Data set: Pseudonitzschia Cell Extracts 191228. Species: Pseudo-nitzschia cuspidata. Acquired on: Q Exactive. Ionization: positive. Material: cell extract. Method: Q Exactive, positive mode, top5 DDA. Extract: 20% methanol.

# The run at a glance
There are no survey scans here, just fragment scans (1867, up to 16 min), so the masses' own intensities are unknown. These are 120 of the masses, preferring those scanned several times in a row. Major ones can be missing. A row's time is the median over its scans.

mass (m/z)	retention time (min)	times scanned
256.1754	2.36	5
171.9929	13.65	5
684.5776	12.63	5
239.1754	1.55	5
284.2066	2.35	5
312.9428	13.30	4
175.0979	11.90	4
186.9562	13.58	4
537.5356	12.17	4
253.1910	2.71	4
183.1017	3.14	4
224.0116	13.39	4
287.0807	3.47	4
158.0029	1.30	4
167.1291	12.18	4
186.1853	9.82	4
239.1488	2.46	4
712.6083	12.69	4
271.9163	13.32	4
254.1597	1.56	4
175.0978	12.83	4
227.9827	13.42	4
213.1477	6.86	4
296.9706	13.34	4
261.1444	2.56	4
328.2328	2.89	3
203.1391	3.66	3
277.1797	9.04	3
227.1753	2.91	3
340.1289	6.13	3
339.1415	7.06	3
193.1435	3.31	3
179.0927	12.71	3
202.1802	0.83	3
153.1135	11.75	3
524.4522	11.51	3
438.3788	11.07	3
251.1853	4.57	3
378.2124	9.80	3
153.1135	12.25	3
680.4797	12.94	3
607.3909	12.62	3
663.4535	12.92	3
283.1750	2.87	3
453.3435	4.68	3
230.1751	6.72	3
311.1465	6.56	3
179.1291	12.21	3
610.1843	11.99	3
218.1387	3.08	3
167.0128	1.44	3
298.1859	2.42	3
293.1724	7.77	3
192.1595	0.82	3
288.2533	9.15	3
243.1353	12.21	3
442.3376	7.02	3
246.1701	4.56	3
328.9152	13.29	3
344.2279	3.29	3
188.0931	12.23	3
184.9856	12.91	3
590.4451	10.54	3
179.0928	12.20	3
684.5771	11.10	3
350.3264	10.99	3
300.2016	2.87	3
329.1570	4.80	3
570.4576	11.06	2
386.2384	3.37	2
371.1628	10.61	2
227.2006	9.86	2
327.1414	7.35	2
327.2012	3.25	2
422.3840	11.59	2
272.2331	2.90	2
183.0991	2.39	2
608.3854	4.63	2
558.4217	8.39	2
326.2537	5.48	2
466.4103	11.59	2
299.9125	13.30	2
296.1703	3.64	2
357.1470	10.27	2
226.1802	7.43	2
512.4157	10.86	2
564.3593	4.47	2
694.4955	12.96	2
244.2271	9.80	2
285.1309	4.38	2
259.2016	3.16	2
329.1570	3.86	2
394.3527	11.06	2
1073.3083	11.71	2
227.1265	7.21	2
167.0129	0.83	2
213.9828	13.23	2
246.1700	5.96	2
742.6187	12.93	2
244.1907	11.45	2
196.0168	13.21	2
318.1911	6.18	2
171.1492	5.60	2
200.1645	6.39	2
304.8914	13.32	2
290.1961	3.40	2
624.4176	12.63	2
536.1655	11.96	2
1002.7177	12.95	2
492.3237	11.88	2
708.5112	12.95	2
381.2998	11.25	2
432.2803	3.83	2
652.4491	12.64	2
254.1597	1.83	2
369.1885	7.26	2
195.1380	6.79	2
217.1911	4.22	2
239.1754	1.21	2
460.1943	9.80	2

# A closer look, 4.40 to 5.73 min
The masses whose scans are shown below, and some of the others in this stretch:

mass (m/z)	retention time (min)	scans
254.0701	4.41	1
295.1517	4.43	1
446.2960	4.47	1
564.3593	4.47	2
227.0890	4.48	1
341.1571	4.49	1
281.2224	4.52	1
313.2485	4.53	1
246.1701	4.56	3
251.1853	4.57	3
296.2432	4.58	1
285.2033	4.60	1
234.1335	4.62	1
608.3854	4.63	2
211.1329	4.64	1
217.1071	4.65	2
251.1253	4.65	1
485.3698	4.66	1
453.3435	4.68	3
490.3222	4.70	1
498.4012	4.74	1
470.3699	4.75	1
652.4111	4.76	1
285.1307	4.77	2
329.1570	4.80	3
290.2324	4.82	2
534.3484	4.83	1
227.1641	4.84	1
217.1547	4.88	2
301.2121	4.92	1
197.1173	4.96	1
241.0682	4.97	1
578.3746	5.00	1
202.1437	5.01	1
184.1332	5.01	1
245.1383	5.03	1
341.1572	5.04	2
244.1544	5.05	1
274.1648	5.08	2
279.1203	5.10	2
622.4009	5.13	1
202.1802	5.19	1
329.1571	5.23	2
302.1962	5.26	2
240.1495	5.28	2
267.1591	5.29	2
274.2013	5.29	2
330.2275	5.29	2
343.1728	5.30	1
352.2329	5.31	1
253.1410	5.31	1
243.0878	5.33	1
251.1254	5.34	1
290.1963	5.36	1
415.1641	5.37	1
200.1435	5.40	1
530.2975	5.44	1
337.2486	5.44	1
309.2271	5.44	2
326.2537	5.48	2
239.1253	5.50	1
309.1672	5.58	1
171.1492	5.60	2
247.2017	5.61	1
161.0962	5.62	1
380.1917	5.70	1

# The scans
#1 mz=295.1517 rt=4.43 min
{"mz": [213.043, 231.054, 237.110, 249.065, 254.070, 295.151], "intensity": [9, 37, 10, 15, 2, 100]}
Tentative composition C14H24NaO5+. Another ion of the same compound would help confirm this.

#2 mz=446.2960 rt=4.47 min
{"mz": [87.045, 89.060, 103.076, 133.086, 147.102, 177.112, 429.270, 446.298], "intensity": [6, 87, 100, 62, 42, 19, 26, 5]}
C19H44NO10+; most likely C19H40O10 as [M+NH4]+. No structure assigned.
Structure candidates for C19H40O10 [M+NH4]+, most likely first: nonaethylene glycol monomethyl ether, COCCOCCOCCOCCOCCOCCOCCOCCOCCO 0.50 | none of these 0.50
Fragment ions: 446.298 = precursor | 429.270 = C19H41O10+ loss of NH3 | 177.112 = C8H17O4+ | 147.102 = C7H15O3+ | 133.086 = C6H13O3+ | 103.076 = C5H11O2+ | 89.060 = C4H9O2+ | 87.045 = C4H7O2+

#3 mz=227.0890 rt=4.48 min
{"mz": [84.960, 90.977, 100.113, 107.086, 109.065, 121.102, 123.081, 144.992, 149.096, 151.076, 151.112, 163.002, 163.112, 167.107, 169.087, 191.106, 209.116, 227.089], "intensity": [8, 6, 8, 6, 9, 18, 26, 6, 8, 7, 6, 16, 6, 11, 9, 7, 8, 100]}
C9H16NaO5+; most likely C9H16O5 as [M+Na]+. No structure assigned. Another ion of the same compound would help confirm this.
Fragment ions: 227.089 = precursor | 169.087 = C9H13O3+ | 151.076 = C9H11O2+ | 123.081 = C8H11O+ | 109.065 = C7H9O+ | 107.086 = C8H11+

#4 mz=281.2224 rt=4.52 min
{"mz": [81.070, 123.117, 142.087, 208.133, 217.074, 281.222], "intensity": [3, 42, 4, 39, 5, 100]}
C16H29N2O2+; most likely C16H28N2O2 as [M+H]+. No structure assigned.
Structure candidates for C16H28N2O2 [M+H]+, most likely first: CC(C)C1CC(=O)N(C2CC(C)(C)NC(C)(C)C2)C1=O 0.23 | CCCC1CC(=O)N(C2CC(C)(C)NC(C)(C)C2)C1=O 0.08 | none of these 0.69
Fragment ions: 281.222 = precursor | 208.133 = C12H18NO2+ loss of C4H11N | 142.087 = C7H12NO2+ | 123.117 = C9H15+ | 81.070 = C6H9+

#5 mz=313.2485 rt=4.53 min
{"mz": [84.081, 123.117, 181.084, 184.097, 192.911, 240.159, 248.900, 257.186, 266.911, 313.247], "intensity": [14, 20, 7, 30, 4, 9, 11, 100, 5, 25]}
C17H33N2O3+; most likely C17H32N2O3 as [M+H]+. No structure assigned.
Fragment ions: 313.247 = precursor | 257.186 = C13H25N2O3+ loss of C4H8 | 240.159 = C13H22NO3+ loss of C4H11N | 184.097 = C9H14NO3+ | 123.117 = C9H15+ | 84.081 = C5H10N+

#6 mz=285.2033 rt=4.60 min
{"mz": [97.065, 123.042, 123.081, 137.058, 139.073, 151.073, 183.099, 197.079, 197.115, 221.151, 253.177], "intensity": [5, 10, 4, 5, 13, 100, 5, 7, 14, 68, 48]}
Losses from the precursor: CH4O to 253.177.

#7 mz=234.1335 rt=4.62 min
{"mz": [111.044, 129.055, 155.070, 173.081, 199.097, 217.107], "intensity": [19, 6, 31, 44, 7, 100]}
Ion formula C10H20NO5+; adduct and structure open.
Fragment ions: 217.107 = C10H17O5+ loss of NH3 | 199.097 = C10H15O4+ loss of H2O + NH3 | 173.081 = C8H13O4+ loss of C2H7NO | 155.070 = C8H11O3+ | 129.055 = C6H9O3+ | 111.044 = C6H7O2+

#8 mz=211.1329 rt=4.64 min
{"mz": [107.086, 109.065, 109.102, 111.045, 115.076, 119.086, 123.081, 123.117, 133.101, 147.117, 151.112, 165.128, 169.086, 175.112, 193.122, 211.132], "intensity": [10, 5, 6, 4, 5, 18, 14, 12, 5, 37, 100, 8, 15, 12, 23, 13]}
Ion formula C12H19O3+; adduct and structure open.
Fragment ions: 211.132 = precursor | 193.122 = C12H17O2+ loss of H2O | 175.112 = C12H15O+ loss of 2 H2O | 169.086 = C9H13O3+ loss of C3H6 | 165.128 = C11H17O+ loss of CH2O2 | 151.112 = C10H15O+ loss of C2H4O2 | 147.117 = C11H15+ loss of CH2O2 + H2O | 133.101 = C10H13+ loss of C2H6O3 | 123.117 = C9H15+ loss of C3H4O3 | 123.081 = C8H11O+ loss of C4H8O2 | 119.086 = C9H11+ loss of C3H8O3 | 115.076 = C6H11O2+ loss of C6H8O | 111.045 = C6H7O2+ | 109.102 = C8H13+ | 109.065 = C7H9O+ | 107.086 = C8H11+

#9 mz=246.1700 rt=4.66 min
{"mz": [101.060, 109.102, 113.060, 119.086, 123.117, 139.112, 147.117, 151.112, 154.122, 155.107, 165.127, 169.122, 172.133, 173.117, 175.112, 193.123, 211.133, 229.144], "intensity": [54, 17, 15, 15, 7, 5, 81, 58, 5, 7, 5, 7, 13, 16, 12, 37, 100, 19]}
Ion formula C12H24NO4+; adduct and structure open.
Fragment ions: 229.144 = C12H21O4+ loss of NH3 | 211.133 = C12H19O3+ loss of H2O + NH3 | 193.123 = C12H17O2+ loss of 2 H2O + NH3 | 175.112 = C12H15O+ | 173.117 = C9H17O3+ loss of C3H7NO | 172.133 = C9H18NO2+ loss of C3H6O2 | 169.122 = C10H17O2+ loss of C2H7NO2 | 165.127 = C11H17O+ | 155.107 = C9H15O2+ loss of C3H9NO2 | 154.122 = C9H16NO+ loss of C3H8O3 | 151.112 = C10H15O+ | 147.117 = C11H15+ | 139.112 = C9H15O+ | 123.117 = C9H15+ | 119.086 = C9H11+ | 113.060 = C6H9O2+ | 109.102 = C8H13+ | 101.060 = C5H9O2+

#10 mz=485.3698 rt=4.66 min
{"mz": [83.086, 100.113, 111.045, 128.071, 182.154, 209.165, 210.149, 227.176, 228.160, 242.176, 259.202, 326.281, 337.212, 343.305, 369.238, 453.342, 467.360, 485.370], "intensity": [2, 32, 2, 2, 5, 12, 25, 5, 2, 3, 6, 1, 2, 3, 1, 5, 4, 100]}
C25H49N4O5+; most likely C25H48N4O5 as [M+H]+. No structure assigned.
Fragment ions: 485.370 = precursor | 467.360 = C25H47N4O4+ loss of H2O | 326.281 = C18H36N3O2+ | 259.202 = C13H27N2O3+ | 242.176 = C13H24NO3+ | 228.160 = C12H22NO3+ | 227.176 = C12H23N2O2+ | 210.149 = C12H20NO2+ | 209.165 = C12H21N2O+ | 182.154 = C11H20NO+ | 128.071 = C6H10NO2+ | 111.045 = C6H7O2+ | 100.113 = C6H14N+ | 83.086 = C6H11+

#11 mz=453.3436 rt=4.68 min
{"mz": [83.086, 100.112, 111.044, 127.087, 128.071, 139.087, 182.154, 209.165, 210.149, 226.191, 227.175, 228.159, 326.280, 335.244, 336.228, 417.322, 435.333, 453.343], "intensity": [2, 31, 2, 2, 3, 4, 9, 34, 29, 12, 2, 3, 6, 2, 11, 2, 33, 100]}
Ion formula C24H45N4O4+; adduct and structure open.
Fragment ions: 453.343 = precursor | 435.333 = C24H43N4O3+ loss of H2O | 335.244 = C18H31N4O2+ | 228.159 = C12H22NO3+ | 227.175 = C12H23N2O2+ | 226.191 = C12H24N3O+ | 210.149 = C12H20NO2+ | 209.165 = C12H21N2O+ | 182.154 = C11H20NO+ | 139.087 = C7H11N2O+ | 128.071 = C6H10NO2+ | 127.087 = C6H11N2O+ | 111.044 = C6H7O2+ | 100.112 = C6H14N+ | 83.086 = C6H11+

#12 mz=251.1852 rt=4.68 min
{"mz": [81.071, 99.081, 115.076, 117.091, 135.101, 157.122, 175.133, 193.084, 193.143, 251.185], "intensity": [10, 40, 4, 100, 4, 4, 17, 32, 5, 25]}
C12H27O5+; most likely C12H26O5 as [M+H]+. No structure assigned.
Structure candidates for C12H26O5 [M+H]+, most likely first: CC(O)COCC(C)OC(C)COCC(C)O 0.29 | Tetrapropylene glycol, CC(O)COC(C)COC(C)COC(C)CO 0.18 | CC(O)COC(C)COCC(C)OCC(C)O 0.17 | 1-[2-[2-(2-hydroxypropoxy)propoxy]propoxy]propan-2-ol, CC(O)COCC(C)OCC(C)OCC(C)O 0.09 | 3-[3-[3-(3-hydroxypropoxy)propoxy]propoxy]propan-1-ol, OCCCOCCCOCCCOCCCO 0.09 | none of these 0.18
Fragment ions: 251.185 = precursor | 193.143 = C9H21O4+ loss of C3H6O | 175.133 = C9H19O3+ loss of C3H8O2 | 157.122 = C9H17O2+ | 135.101 = C6H15O3+ | 117.091 = C6H13O2+ | 115.076 = C6H11O2+ | 99.081 = C6H11O+ | 81.071 = C6H9+

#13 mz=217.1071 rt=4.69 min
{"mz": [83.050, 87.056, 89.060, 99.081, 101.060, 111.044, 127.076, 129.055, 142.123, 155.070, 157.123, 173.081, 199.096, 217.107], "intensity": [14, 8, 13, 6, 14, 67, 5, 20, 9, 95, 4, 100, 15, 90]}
Ion formula C10H17O5+; adduct and structure open.
Fragment ions: 217.107 = precursor | 199.096 = C10H15O4+ loss of H2O | 173.081 = C8H13O4+ loss of C2H4O | 155.070 = C8H11O3+ loss of C2H6O2 | 129.055 = C6H9O3+ loss of C4H8O2 | 127.076 = C7H11O2+ loss of C3H6O3 | 111.044 = C6H7O2+ | 101.060 = C5H9O2+ | 99.081 = C6H11O+ | 89.060 = C4H9O2+ | 83.050 = C5H7O+

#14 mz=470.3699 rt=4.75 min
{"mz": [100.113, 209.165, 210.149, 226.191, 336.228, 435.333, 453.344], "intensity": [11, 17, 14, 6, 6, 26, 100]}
Tentatively O=C1CCCCC(=O)NCCCCCCNC(=O)CCCCC(=O)NCCCCCCN1 (C24H44N4O4, [M+NH4]+).
Structure candidates for C24H44N4O4 [M+NH4]+, most likely first: O=C1CCCCC(=O)NCCCCCCNC(=O)CCCCC(=O)NCCCCCCN1 0.68 | none of these 0.32
Fragment ions: 453.344 = C24H45N4O4+ loss of NH3 | 435.333 = C24H43N4O3+ loss of H2O + NH3 | 226.191 = C12H24N3O+ | 210.149 = C12H20NO2+ | 209.165 = C12H21N2O+ | 100.113 = C6H14N+

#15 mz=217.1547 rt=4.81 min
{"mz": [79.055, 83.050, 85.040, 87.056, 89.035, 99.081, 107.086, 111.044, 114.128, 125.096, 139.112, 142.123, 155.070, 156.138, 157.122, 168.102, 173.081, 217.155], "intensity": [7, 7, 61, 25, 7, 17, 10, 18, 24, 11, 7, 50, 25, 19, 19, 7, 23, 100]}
C10H21N2O3+; most likely C10H20N2O3 as [M+H]+. No structure assigned. This scan alone may not settle the call.
Fragment ions: 217.155 = precursor | 168.102 = C9H14NO2+ | 157.122 = C9H17O2+ loss of CH4N2O | 156.138 = C9H18NO+ loss of CH3NO2 | 142.123 = C8H16NO+ loss of C2H5NO2 | 139.112 = C9H15O+ loss of CH6N2O2 | 125.096 = C8H13O+ loss of C2H8N2O2 | 114.128 = C7H16N+ | 111.044 = C6H7O2+ | 107.086 = C8H11+ | 99.081 = C6H11O+ | 89.035 = C2H5N2O2+ | 87.056 = C3H7N2O+ | 85.040 = C3H5N2O+ | 83.050 = C5H7O+ | 79.055 = C6H7+

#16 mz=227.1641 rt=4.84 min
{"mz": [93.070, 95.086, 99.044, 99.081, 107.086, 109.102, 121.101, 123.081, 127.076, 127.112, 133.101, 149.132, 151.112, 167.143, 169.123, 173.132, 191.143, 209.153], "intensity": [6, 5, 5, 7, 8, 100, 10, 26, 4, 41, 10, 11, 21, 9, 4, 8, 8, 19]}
Ion formula C13H23O3+; adduct and structure open.
Fragment ions: 209.153 = C13H21O2+ loss of H2O | 191.143 = C13H19O+ loss of 2 H2O | 173.132 = C13H17+ loss of 3 H2O | 169.123 = C10H17O2+ loss of C3H6O | 167.143 = C11H19O+ loss of C2H4O2 | 151.112 = C10H15O+ loss of C3H8O2 | 149.132 = C11H17+ loss of C2H6O3 | 133.101 = C10H13+ | 127.112 = C8H15O+ | 127.076 = C7H11O2+ | 123.081 = C8H11O+ | 121.101 = C9H13+ | 109.102 = C8H13+ | 107.086 = C8H11+ | 99.081 = C6H11O+ | 99.044 = C5H7O2+ | 95.086 = C7H11+ | 93.070 = C7H9+

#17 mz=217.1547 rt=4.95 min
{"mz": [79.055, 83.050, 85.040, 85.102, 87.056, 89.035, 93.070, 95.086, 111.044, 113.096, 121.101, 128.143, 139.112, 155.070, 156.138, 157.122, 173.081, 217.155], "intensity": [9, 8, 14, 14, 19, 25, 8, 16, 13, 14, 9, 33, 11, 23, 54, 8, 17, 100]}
C10H21N2O3+; most likely C10H20N2O3 as [M+H]+. No structure assigned.
Fragment ions: 217.155 = precursor | 157.122 = C9H17O2+ loss of CH4N2O | 156.138 = C9H18NO+ loss of CH3NO2 | 139.112 = C9H15O+ loss of CH6N2O2 | 128.143 = C8H18N+ loss of C2H3NO3 | 121.101 = C9H13+ | 113.096 = C7H13O+ | 111.044 = C6H7O2+ | 95.086 = C7H11+ | 93.070 = C7H9+ | 89.035 = C2H5N2O2+ | 87.056 = C3H7N2O+ | 85.102 = C6H13+ | 85.040 = C3H5N2O+ | 83.050 = C5H7O+ | 79.055 = C6H7+

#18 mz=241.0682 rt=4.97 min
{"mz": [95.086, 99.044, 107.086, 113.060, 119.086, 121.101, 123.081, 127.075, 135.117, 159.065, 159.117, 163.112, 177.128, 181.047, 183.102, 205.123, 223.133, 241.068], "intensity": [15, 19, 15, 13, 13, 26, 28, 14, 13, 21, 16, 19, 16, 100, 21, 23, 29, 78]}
Tentative composition C9H14NaO6+.
Structure candidates for C9H14O6 [M+Na]+, most likely first: triacetin, CC(=O)OCC(COC(C)=O)OC(C)=O 0.25 | 3-acetyloxy-2-(acetyloxymethyl)-2-methylpropanoic acid, CC(=O)OCC(C)(COC(C)=O)C(=O)O 0.11 | dimethyl 3-acetyloxypentanedioate, COC(=O)CC(CC(=O)OC)OC(C)=O 0.06 | none of these 0.58
Fragment ions: 241.068 = precursor | 181.047 = C7H10NaO4+ loss of C2H4O2 | 159.065 = C7H11O4+ loss of C2H3NaO2 | 127.075 = C7H11O2+ | 123.081 = C8H11O+ | 113.060 = C6H9O2+ | 99.044 = C5H7O2+ | 95.086 = C7H11+

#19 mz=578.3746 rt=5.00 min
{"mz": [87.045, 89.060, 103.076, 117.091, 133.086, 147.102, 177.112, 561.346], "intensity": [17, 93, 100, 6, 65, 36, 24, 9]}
Likely COCCOCCOCCOCCOCCOCCOCCOCCOCCOCCOCCOCCO (C25H52O13, [M+NH4]+). Likely class: Organooxygen compounds.
Structure candidates for C25H52O13 [M+NH4]+, most likely first: COCCOCCOCCOCCOCCOCCOCCOCCOCCOCCOCCOCCO 0.70 | none of these 0.30
Fragment ions: 177.112 = C8H17O4+ | 147.102 = C7H15O3+ | 133.086 = C6H13O3+ | 117.091 = C6H13O2+ | 103.076 = C5H11O2+ | 89.060 = C4H9O2+ | 87.045 = C4H7O2+

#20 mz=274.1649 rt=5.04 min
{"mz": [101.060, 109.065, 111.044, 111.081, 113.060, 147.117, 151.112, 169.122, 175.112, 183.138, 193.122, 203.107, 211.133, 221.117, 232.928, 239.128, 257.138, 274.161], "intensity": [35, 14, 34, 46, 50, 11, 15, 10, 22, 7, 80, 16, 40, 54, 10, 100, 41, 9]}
Ion formula C13H24NO5+; adduct and structure open.
Fragment ions: 257.138 = C13H21O5+ loss of NH3 | 239.128 = C13H19O4+ loss of H2O + NH3 | 221.117 = C13H17O3+ loss of 2 H2O + NH3 | 211.133 = C12H19O3+ loss of CH5NO2 | 203.107 = C13H15O2+ | 193.122 = C12H17O2+ | 183.138 = C11H19O2+ loss of C2H5NO3 | 175.112 = C12H15O+ | 169.122 = C10H17O2+ | 151.112 = C10H15O+ | 147.117 = C11H15+ | 113.060 = C6H9O2+ | 111.081 = C7H11O+ | 111.044 = C6H7O2+ | 109.065 = C7H9O+ | 101.060 = C5H9O2+

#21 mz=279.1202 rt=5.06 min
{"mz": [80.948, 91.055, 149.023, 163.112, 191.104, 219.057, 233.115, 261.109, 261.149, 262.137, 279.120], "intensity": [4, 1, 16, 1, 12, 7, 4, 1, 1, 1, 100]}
C13H20NaO5+; most likely C13H20O5 as [M+Na]+. No structure assigned. Another ion of the same compound would help confirm this.
Fragment ions: 279.120 = precursor | 233.115 = C12H18NaO3+ loss of CH2O2 | 191.104 = C10H16NaO2+ loss of C3H4O3 | 163.112 = C11H15O+ | 149.023 = C8H5O3+ | 91.055 = C7H7+

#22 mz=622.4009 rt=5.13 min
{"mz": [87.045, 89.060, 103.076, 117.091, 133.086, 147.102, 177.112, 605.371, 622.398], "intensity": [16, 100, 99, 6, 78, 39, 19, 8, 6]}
Tentatively COCCOCCOCCOCCOCCOCCOCCOCCOCCOCCOCCOCCOCCO (C27H56O14, [M+NH4]+).
Structure candidates for C27H56O14 [M+NH4]+, most likely first: COCCOCCOCCOCCOCCOCCOCCOCCOCCOCCOCCOCCOCCO 0.64 | none of these 0.36
Fragment ions: 622.398 = precursor | 177.112 = C8H17O4+ | 147.102 = C7H15O3+ | 133.086 = C6H13O3+ | 117.091 = C6H13O2+ | 103.076 = C5H11O2+ | 89.060 = C4H9O2+ | 87.045 = C4H7O2+

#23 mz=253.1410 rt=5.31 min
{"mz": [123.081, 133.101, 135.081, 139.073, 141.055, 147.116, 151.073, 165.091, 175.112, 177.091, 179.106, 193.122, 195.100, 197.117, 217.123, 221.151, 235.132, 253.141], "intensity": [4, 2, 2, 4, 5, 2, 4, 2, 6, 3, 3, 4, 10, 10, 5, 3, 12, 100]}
C12H22NaO4+; most likely C12H22O4 as [M+Na]+. No structure assigned.
Structure candidates for C12H22O4 [M+Na]+, most likely first: Dodecanedioic acid, O=C(O)CCCCCCCCCCC(=O)O 0.18 | none of these 0.82
Fragment ions: 253.141 = precursor | 235.132 = C12H20NaO3+ loss of H2O | 197.117 = C11H17O3+ | 195.100 = C9H16NaO3+ loss of C3H6O | 193.122 = C12H17O2+ | 175.112 = C12H15O+ | 165.091 = C10H13O2+ | 151.073 = C7H12NaO2+ | 147.116 = C11H15+ | 141.055 = C7H9O3+ | 139.073 = C6H12NaO2+ | 135.081 = C9H11O+ | 133.101 = C10H13+ | 123.081 = C8H11O+

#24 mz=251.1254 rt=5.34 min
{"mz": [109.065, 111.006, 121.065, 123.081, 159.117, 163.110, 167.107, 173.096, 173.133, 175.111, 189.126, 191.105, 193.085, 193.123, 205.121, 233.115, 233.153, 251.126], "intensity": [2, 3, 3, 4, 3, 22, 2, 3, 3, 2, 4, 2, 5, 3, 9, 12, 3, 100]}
C12H20NaO4+; most likely C12H20O4 as [M+Na]+. No structure assigned.
Fragment ions: 251.126 = precursor | 233.115 = C12H18NaO3+ loss of H2O | 205.121 = C11H18NaO2+ loss of CH2O2 | 193.123 = C12H17O2+ | 193.085 = C9H14NaO3+ loss of C3H6O | 191.105 = C10H16NaO2+ loss of C2H4O2 | 189.126 = C11H18NaO+ loss of CH2O3 | 175.111 = C12H15O+ | 173.096 = C12H13O+ | 167.107 = C10H15O2+ loss of C2H5NaO2 | 163.110 = C9H16NaO+ loss of C3H4O3 | 159.117 = C12H15+ | 123.081 = C8H11O+ | 121.065 = C8H9O+ | 111.006 = C3H4NaO3+ | 109.065 = C7H9O+

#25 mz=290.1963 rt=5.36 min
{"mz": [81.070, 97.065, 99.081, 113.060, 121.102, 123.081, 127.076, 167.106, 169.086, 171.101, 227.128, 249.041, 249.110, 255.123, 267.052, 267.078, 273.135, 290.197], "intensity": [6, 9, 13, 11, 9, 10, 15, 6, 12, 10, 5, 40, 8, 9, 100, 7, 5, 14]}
Tentative composition C14H28NO5+. This spectrum alone may not be enough to confirm it. Some main peaks are unassigned, so the spectrum may be mixed.

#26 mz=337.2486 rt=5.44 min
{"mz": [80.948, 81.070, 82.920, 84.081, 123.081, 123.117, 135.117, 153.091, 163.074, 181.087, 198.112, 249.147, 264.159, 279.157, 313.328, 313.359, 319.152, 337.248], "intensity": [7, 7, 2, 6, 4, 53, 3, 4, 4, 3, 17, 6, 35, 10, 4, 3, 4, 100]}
Likely CC1(C)CC(NC(=O)C23CCC(C)(C(=O)O2)C3(C)C)CC(C)(C)N1 (C19H32N2O3, [M+H]+).
Structure candidates for C19H32N2O3 [M+H]+, most likely first: CC1(C)CC(NC(=O)C23CCC(C)(C(=O)O2)C3(C)C)CC(C)(C)N1 0.70 | none of these 0.30
Fragment ions: 337.248 = precursor | 264.159 = C15H22NO3+ loss of C4H11N | 198.112 = C10H16NO3+ | 181.087 = C10H13O3+ | 153.091 = C9H13O2+ | 135.117 = C10H15+ | 123.117 = C9H15+ | 123.081 = C8H11O+ | 84.081 = C5H10N+ tetrahydropyridinium (piperidine type) | 81.070 = C6H9+

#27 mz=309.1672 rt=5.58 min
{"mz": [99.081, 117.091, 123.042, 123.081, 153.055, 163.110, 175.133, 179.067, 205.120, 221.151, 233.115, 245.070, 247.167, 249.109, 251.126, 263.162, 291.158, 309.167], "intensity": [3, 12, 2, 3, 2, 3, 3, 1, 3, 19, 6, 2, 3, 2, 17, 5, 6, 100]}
Tentative composition C15H26NaO5+.
Fragment ions: 309.167 = precursor | 291.158 = C15H24NaO4+ loss of H2O | 263.162 = C14H24NaO3+ loss of CH2O2 | 251.126 = C12H20NaO4+ loss of C3H6O | 247.167 = C14H24NaO2+ loss of CH2O3 | 233.115 = C12H18NaO3+ loss of C3H8O2 | 221.151 = C12H22NaO2+ loss of C3H4O3 | 205.120 = C11H18NaO2+ | 175.133 = C9H19O3+ | 163.110 = C9H16NaO+ | 153.055 = C8H9O3+ | 123.081 = C8H11O+ | 123.042 = C5H8NaO2+ | 117.091 = C6H13O2+ | 99.081 = C6H11O+

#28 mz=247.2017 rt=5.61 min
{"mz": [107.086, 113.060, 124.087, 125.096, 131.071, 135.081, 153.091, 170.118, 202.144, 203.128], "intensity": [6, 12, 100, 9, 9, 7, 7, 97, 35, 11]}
Losses from the precursor: C2H7N to 202.144. Low-mass fragments fit 131.071 C6H11O3+, 125.096 C8H13O+.

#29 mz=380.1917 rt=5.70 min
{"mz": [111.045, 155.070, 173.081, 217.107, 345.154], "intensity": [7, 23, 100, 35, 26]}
Likely O=C(O)CCCCC(=O)OCCOCCOC(=O)CCCCC(=O)O (C16H26O9, [M+NH4]+). Likely class: Carboxylic acids and derivatives.
Structure candidates for C16H26O9 [M+NH4]+, most likely first: O=C(O)CCCCC(=O)OCCOCCOC(=O)CCCCC(=O)O 0.79 | none of these 0.21
Fragment ions: 345.154 = C16H25O8+ loss of H2O + NH3 | 217.107 = C10H17O5+ | 173.081 = C8H13O4+ | 155.070 = C8H11O3+ | 111.045 = C6H7O2+

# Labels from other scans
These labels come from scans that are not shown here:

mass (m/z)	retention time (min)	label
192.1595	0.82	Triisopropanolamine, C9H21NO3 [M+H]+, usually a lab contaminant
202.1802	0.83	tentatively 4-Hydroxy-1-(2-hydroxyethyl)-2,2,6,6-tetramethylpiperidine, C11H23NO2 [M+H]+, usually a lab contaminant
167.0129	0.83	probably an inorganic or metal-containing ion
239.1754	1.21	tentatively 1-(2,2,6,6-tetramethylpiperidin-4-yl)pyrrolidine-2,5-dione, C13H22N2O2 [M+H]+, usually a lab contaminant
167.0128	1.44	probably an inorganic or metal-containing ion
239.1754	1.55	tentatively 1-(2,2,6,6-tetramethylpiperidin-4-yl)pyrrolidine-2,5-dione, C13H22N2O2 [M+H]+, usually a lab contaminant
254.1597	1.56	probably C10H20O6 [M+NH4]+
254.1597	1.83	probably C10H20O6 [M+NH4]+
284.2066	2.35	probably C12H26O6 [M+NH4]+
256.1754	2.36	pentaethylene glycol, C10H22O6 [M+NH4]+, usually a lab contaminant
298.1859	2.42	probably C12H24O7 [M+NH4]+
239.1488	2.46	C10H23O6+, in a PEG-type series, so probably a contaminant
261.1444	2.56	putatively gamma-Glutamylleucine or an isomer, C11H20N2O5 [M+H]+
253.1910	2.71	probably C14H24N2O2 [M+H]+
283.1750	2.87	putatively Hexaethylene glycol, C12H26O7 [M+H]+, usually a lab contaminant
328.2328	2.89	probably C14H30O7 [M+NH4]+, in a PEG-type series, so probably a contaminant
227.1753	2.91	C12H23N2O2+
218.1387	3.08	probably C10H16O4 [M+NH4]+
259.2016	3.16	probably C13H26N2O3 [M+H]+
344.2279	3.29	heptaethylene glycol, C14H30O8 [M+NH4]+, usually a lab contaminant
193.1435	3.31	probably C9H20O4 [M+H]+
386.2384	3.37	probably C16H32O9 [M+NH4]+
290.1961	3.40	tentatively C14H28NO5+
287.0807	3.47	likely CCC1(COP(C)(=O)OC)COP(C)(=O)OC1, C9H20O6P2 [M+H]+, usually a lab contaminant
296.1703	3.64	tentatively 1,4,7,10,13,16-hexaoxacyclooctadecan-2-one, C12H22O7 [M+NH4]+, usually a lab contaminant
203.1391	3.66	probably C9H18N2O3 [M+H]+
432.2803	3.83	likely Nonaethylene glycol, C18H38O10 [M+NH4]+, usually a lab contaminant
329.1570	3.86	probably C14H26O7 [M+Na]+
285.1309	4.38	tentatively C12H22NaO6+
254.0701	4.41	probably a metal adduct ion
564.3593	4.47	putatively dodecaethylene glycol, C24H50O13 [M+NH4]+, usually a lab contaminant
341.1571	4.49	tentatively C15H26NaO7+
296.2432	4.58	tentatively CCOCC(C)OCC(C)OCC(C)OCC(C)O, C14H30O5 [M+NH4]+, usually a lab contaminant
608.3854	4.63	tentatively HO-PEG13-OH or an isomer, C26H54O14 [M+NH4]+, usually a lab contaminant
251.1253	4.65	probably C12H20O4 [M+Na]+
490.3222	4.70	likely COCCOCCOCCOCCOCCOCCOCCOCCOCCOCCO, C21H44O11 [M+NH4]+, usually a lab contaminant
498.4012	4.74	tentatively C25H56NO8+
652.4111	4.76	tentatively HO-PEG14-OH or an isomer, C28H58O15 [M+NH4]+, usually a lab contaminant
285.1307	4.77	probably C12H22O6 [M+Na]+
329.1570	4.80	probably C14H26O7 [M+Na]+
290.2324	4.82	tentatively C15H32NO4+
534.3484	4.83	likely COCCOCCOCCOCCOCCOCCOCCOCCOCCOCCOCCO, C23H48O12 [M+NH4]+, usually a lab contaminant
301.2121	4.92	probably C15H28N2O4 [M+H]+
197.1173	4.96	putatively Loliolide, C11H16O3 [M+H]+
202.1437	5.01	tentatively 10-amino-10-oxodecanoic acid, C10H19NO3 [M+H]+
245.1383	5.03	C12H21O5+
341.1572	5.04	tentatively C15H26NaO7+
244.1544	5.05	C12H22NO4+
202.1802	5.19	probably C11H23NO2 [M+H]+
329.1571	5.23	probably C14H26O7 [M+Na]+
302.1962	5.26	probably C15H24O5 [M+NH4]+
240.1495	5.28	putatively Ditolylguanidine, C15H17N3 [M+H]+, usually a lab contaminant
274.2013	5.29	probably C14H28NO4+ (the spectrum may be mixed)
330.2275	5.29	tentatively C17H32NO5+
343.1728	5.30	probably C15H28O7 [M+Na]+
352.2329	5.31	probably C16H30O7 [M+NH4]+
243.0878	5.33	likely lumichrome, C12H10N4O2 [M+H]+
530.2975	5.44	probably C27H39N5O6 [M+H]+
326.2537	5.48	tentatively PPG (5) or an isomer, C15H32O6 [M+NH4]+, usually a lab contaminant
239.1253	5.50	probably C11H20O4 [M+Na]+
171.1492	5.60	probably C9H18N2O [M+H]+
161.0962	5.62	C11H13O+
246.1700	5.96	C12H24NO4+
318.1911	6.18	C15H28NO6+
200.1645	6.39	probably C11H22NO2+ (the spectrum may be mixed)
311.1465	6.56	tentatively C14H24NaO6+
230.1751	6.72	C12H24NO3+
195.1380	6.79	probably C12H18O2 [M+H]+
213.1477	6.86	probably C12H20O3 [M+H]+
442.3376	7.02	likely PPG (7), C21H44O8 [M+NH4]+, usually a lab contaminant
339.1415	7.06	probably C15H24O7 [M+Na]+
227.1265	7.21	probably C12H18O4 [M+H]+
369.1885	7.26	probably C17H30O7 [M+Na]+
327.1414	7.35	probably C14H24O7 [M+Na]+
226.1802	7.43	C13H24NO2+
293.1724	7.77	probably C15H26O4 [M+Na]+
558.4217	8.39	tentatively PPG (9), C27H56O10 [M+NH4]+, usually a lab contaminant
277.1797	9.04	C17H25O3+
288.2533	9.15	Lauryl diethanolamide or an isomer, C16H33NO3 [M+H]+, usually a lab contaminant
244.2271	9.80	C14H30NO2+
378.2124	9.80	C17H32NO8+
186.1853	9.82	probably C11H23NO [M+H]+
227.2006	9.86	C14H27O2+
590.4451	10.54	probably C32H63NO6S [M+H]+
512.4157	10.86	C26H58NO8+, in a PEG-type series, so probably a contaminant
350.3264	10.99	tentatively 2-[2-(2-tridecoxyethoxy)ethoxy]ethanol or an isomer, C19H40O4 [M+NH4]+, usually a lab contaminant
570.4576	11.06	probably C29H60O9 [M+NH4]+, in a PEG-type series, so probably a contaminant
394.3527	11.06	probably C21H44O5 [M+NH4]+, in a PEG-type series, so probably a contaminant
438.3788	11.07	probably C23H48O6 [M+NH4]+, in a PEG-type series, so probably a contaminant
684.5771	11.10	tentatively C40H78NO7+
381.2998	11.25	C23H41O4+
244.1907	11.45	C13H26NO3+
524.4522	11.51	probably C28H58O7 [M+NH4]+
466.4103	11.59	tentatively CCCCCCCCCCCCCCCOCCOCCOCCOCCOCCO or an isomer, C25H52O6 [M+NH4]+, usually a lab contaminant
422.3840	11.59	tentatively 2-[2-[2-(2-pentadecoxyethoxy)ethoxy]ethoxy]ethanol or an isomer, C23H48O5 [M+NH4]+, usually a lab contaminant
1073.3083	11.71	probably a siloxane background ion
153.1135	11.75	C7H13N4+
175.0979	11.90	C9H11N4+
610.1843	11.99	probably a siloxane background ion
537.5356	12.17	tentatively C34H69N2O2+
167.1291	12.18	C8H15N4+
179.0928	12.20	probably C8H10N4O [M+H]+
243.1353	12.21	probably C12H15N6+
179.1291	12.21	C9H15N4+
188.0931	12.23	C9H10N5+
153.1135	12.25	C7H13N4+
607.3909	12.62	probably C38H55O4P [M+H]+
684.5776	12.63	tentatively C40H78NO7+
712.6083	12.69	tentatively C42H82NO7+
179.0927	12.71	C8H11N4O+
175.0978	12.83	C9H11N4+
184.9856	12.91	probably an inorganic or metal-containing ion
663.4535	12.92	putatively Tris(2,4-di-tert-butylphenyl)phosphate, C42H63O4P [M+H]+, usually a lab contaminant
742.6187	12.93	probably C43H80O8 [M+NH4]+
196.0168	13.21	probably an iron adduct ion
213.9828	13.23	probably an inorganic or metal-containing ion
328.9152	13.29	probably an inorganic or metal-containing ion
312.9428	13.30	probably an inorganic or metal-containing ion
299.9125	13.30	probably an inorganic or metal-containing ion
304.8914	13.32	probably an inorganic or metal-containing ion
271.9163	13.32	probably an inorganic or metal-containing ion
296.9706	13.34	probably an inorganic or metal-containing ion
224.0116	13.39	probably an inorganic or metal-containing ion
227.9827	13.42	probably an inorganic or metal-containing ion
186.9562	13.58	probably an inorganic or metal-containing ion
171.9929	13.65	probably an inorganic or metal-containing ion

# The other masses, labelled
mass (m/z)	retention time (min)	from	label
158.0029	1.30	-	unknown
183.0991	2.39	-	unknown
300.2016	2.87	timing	probably [M+NH4]+ of the molecule that gives 283.1750 (putatively Hexaethylene glycol), usually a lab contaminant
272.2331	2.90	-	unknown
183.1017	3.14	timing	probably [M+H-H2O]+ of the molecule that gives 218.1387 (C10H16O4)
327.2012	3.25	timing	probably [M+H]+ of the molecule that gives 344.2279 (heptaethylene glycol), usually a lab contaminant
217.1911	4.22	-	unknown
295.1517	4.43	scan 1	tentatively C14H24NaO5+
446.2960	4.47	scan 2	probably C19H40O10 [M+NH4]+, in a PEG-type series, so probably a contaminant
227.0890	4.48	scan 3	probably C9H16O5 [M+Na]+
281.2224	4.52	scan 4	probably C16H28N2O2 [M+H]+
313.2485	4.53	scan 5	probably C17H32N2O3 [M+H]+
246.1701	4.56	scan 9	C12H24NO4+
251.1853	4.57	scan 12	probably C12H26O5 [M+H]+
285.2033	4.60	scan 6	unknown
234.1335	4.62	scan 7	C10H20NO5+
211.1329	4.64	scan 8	C12H19O3+
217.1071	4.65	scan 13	C10H17O5+
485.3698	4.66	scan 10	probably C25H48N4O5 [M+H]+
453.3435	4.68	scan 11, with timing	probably [M+H]+ of the molecule that gives 470.3699 (tentatively O=C1CCCCC(=O)NCCCCCCNC(=O)CCCCC(=O)NCCCCCCN1), usually a lab contaminant
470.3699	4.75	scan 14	tentatively O=C1CCCCC(=O)NCCCCCCNC(=O)CCCCC(=O)NCCCCCCN1, C24H44N4O4 [M+NH4]+, usually a lab contaminant
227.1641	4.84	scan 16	C13H23O3+
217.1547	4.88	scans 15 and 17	probably C10H20N2O3 [M+H]+
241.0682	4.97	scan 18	tentatively C9H14NaO6+
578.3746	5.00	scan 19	likely COCCOCCOCCOCCOCCOCCOCCOCCOCCOCCOCCOCCO, C25H52O13 [M+NH4]+, usually a lab contaminant
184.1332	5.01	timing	probably [M+H-H2O]+ of the molecule that gives 202.1437 (tentatively 10-amino-10-oxodecanoic acid)
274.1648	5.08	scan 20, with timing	probably [M+NH4]+ of the molecule that gives 279.1203 (C13H20O5)
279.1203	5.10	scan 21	probably C13H20O5 [M+Na]+
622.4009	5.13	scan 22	tentatively COCCOCCOCCOCCOCCOCCOCCOCCOCCOCCOCCOCCOCCO, C27H56O14 [M+NH4]+, usually a lab contaminant
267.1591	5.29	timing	probably [M+H-H2O]+ of the molecule that gives 302.1962 (C15H24O5)
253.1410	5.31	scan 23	probably C12H22O4 [M+Na]+
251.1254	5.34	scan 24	probably C12H20O4 [M+Na]+
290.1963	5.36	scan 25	tentatively C14H28NO5+ (the spectrum may be mixed)
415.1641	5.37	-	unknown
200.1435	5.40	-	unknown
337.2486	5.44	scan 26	likely CC1(C)CC(NC(=O)C23CCC(C)(C(=O)O2)C3(C)C)CC(C)(C)N1, C19H32N2O3 [M+H]+
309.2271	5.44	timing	probably [M+H]+ of the molecule that gives 326.2537 (tentatively PPG (5) or an isomer), usually a lab contaminant
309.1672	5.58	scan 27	tentatively C15H26NaO5+
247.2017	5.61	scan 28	unknown
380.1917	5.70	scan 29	likely O=C(O)CCCCC(=O)OCCOCCOC(=O)CCCCC(=O)O, C16H26O9 [M+NH4]+, usually a lab contaminant
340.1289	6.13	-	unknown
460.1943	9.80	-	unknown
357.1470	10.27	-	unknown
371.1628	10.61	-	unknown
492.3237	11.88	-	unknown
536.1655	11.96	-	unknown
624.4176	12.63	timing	probably [M+NH4]+ of the molecule that gives 607.3909 (C38H55O4P)
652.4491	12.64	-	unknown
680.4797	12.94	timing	probably [M+NH4]+ of the molecule that gives 663.4535 (putatively Tris(2,4-di-tert-butylphenyl)phosphate), usually a lab contaminant
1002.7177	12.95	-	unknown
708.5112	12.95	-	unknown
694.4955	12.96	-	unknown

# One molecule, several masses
- At 2.87 min, 2 masses probably come from one molecule, putatively Hexaethylene glycol (C12H26O7), usually a lab contaminant: 283.1750 [M+H]+ and 300.2016 [M+NH4]+.
- At 3.08 min, 2 masses probably come from one molecule, C10H16O4: 218.1387 [M+NH4]+ and 183.1017 [M+H-H2O]+.
- At 3.29 min, 2 masses probably come from one molecule, heptaethylene glycol (C14H30O8), usually a lab contaminant: 344.2279 [M+NH4]+ and 327.2012 [M+H]+.
- At 4.75 min, 2 masses probably come from one molecule, tentatively O=C1CCCCC(=O)NCCCCCCNC(=O)CCCCC(=O)NCCCCCCN1 (C24H44N4O4), usually a lab contaminant: 470.3699 [M+NH4]+ and 453.3435 [M+H]+.
- At 5.01 min, 2 masses probably come from one molecule, tentatively 10-amino-10-oxodecanoic acid (C10H19NO3): 202.1437 [M+H]+ and 184.1332 [M+H-H2O]+.
- At 5.10 min, 2 masses probably come from one molecule, C13H20O5: 279.1203 [M+Na]+ and 274.1648 [M+NH4]+.
- At 5.26 min, 2 masses probably come from one molecule, C15H24O5: 302.1962 [M+NH4]+ and 267.1591 [M+H-H2O]+.
- At 5.48 min, 2 masses probably come from one molecule, tentatively PPG (5) or an isomer (C15H32O6), usually a lab contaminant: 326.2537 [M+NH4]+ and 309.2271 [M+H]+.
- At 12.62 min, 2 masses probably come from one molecule, C38H55O4P: 607.3909 [M+H]+ and 624.4176 [M+NH4]+.
- At 12.92 min, 2 masses probably come from one molecule, putatively Tris(2,4-di-tert-butylphenyl)phosphate (C42H63O4P), usually a lab contaminant: 663.4535 [M+H]+ and 680.4797 [M+NH4]+.